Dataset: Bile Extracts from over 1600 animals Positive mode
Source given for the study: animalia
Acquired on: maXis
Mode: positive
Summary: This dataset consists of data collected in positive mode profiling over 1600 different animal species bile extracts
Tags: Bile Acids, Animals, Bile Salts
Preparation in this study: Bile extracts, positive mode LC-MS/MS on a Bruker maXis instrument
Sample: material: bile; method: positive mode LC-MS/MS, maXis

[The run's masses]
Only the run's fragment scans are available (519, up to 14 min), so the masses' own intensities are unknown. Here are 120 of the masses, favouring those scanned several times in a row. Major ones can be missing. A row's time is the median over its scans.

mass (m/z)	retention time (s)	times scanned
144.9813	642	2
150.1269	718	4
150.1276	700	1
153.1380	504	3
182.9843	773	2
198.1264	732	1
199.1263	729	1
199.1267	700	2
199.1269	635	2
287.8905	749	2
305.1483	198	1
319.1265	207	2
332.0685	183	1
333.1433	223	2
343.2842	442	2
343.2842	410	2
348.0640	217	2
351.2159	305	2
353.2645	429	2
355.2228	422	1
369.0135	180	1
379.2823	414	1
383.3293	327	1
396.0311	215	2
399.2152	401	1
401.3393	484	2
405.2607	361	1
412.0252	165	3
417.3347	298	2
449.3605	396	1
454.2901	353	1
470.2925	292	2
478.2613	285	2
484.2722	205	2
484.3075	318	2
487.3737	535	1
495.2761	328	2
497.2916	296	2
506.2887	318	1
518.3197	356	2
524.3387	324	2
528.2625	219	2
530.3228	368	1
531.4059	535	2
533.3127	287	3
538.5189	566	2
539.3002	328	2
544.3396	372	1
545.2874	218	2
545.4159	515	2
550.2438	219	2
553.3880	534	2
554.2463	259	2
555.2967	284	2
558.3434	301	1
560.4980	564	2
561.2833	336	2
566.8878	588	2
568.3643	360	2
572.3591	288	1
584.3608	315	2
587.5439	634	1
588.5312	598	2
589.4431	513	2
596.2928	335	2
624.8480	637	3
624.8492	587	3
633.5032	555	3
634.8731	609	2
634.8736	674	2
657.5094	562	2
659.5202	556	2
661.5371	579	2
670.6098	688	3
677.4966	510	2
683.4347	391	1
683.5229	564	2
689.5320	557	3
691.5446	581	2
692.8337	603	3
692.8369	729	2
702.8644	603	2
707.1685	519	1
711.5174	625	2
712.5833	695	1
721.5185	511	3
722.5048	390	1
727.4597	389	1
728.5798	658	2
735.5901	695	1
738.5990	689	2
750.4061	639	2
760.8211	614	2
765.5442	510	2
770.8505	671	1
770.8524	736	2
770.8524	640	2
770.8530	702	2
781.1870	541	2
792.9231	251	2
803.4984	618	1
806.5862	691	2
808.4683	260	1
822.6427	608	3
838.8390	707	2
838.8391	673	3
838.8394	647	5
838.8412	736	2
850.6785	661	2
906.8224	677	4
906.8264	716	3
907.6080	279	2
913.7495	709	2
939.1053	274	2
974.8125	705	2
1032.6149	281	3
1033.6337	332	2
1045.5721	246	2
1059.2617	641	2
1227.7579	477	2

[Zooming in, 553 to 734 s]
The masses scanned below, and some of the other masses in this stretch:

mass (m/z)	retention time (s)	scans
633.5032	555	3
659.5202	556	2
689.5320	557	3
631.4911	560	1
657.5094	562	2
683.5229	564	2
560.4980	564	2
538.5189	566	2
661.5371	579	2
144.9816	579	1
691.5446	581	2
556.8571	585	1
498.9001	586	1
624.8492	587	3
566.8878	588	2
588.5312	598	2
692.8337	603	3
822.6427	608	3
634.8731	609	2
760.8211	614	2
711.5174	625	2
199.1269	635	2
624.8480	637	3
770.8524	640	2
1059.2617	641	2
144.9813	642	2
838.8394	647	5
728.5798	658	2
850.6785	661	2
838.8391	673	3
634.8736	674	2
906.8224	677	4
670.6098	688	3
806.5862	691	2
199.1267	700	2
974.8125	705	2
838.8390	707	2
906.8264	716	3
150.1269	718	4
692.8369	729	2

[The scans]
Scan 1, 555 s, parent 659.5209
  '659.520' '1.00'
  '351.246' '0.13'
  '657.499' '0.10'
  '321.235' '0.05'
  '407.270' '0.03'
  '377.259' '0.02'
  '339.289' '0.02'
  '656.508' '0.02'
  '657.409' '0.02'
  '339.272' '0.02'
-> The ion is C39H72NaO6+. A better scan would help confirm this.

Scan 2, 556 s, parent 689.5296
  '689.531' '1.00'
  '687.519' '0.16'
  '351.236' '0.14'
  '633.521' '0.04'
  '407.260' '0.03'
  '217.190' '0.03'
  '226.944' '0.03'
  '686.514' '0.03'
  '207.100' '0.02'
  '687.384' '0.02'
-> The ion is C40H74NaO7+. A better scan would help confirm this.

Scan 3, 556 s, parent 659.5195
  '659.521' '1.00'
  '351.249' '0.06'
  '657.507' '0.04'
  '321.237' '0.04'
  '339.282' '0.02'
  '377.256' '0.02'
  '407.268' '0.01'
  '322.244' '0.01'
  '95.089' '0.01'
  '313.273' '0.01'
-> Ion C39H72NaO6+, likely [M+Na]+ of C39H72O6; structure open. (p = 0.86). Class: Glycerolipids. A better scan would help confirm this.
Peak formulas, by exact mass: 313.273 C19H37O3+; 321.237 C18H34NaO3+; 659.521 C39H72NaO6+ precursor

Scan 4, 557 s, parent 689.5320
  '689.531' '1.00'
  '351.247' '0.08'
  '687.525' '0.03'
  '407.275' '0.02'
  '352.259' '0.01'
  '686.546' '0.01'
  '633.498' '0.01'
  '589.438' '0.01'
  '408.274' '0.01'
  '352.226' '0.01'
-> Ion formula probably C40H74NaO7+.
Peak formulas, by exact mass: 351.247 C19H36NaO4+; 589.438 C34H62NaO6+; 689.531 C40H74NaO7+ precursor

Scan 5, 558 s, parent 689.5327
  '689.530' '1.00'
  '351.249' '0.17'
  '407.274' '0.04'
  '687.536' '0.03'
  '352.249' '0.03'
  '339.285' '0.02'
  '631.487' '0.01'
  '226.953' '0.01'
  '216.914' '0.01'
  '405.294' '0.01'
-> Ion formula probably C40H74NaO7+.
Peak formulas, by exact mass: 339.285 C19H40NaO3+; 405.294 C23H42NaO4+; 407.274 C22H40NaO5+; 689.530 C40H74NaO7+ precursor

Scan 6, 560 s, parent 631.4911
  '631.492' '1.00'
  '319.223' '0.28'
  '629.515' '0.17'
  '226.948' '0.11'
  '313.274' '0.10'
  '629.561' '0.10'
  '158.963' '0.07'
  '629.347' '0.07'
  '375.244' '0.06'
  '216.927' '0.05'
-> Ion formula probably C37H68NaO6+. A better scan would help confirm this.

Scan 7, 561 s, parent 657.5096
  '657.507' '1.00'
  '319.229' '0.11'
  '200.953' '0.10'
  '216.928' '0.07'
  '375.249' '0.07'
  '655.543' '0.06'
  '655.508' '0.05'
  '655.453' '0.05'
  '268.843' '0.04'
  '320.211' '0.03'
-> Ion formula probably C39H70NaO6+. A better scan would help confirm this.

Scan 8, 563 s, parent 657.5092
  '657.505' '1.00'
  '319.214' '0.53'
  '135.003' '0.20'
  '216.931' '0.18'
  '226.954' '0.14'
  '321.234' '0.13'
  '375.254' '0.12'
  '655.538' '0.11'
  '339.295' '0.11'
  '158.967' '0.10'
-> Ion formula probably C39H70NaO6+. A better scan would help confirm this.

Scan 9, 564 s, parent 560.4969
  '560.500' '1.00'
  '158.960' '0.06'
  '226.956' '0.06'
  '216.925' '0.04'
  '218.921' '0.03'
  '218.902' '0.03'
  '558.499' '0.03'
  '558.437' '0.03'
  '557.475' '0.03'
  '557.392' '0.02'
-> Reads as inorganic or metal-containing ion. A better scan would help confirm this. (p = 0.76)

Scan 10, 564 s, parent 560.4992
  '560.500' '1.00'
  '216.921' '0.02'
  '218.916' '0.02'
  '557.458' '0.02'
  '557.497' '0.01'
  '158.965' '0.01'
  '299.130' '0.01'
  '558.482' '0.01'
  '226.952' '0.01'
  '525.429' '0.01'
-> Ion formula probably C36H66NO3+. A better scan would help confirm this.

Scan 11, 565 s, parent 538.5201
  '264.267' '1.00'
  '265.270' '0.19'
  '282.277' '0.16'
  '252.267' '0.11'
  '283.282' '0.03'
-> ceramide; Cer 18:1;O2/16:0; C34H67NO3; [M+H]+.
Peak formulas, by exact mass: 252.267 C17H34N+; 264.267 C18H34N+; 282.277 C18H36NO+

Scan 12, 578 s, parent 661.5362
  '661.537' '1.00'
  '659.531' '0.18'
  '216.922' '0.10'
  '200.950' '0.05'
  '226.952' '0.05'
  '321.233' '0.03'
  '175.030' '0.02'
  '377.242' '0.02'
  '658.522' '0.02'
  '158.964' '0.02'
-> Ion formula probably C36H73N2O8+. A better scan would help confirm this.

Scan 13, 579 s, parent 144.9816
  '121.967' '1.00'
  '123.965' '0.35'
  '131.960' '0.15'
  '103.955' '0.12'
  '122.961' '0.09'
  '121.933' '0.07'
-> Reads as inorganic or metal-containing ion. (p = 0.80)

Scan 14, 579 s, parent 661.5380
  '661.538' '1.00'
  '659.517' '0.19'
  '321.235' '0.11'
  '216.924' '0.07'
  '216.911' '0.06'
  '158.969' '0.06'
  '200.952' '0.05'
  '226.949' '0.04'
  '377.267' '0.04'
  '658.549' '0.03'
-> Ion formula probably C36H73N2O8+. A better scan would help confirm this.

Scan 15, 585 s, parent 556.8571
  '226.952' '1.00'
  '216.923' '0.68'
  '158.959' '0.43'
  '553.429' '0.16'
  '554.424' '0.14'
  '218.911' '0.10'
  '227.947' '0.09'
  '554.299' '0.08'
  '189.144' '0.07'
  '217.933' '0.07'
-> Reads as inorganic or metal-containing ion. (p = 0.80)

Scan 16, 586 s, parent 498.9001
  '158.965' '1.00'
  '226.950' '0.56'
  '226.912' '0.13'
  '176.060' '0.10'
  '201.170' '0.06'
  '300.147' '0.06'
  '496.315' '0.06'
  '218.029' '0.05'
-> Reads as salt cluster ion. A better scan would help confirm this. (p = 0.66)

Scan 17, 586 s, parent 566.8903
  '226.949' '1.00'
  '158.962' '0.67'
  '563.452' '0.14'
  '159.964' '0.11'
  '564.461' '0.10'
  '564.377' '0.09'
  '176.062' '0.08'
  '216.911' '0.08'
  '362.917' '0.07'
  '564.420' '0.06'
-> Reads as salt cluster ion. (p = 0.86)

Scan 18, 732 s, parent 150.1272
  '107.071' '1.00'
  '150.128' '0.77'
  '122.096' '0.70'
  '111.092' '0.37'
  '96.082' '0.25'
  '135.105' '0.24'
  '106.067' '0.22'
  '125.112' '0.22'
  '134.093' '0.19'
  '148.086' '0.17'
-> The ion is C10H16N+. (p = 1.00).
Peak formulas, by exact mass: 96.082 C6H10N+ (loss of C4H6); 106.067 C7H8N+ (loss of C3H8); 122.096 C8H12N+ (loss of C2H4); 150.128 C10H16N+ precursor

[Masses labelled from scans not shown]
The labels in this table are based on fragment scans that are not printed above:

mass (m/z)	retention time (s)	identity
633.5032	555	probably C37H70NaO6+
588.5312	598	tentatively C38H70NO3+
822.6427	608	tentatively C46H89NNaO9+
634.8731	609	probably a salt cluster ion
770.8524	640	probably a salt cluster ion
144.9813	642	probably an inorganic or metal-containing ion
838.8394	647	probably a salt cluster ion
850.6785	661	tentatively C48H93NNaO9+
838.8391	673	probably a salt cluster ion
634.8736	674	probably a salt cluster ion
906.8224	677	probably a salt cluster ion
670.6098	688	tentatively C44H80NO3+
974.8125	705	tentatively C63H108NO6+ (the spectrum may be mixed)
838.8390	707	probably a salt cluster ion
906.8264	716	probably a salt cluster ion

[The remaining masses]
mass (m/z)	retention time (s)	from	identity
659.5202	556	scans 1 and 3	probably C39H72O6 [M+Na]+
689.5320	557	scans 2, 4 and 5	probably C40H74NaO7+
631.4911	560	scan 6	tentatively C37H68NaO6+
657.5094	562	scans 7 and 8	tentatively C39H70NaO6+
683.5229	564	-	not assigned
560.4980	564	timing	probably [M+Na]+ of the molecule that gives 538.5189 (Cer 18:1;O2/16:0)
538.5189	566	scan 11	Cer 18:1;O2/16:0, C34H67NO3 [M+H]+
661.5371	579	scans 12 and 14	tentatively C36H73N2O8+
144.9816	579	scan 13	probably an inorganic or metal-containing ion
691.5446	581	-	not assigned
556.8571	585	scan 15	probably an inorganic or metal-containing ion
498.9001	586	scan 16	probably a salt cluster ion
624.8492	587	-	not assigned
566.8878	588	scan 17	probably a salt cluster ion
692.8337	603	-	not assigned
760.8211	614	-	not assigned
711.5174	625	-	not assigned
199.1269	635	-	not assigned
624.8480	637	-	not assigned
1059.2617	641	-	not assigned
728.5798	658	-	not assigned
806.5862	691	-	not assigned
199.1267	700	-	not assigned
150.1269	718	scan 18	C10H16N+
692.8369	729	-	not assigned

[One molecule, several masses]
- At 566 s, 2 masses probably come from one molecule, Cer 18:1;O2/16:0 (C34H67NO3): 538.5189 [M+H]+ and 560.4980 [M+Na]+.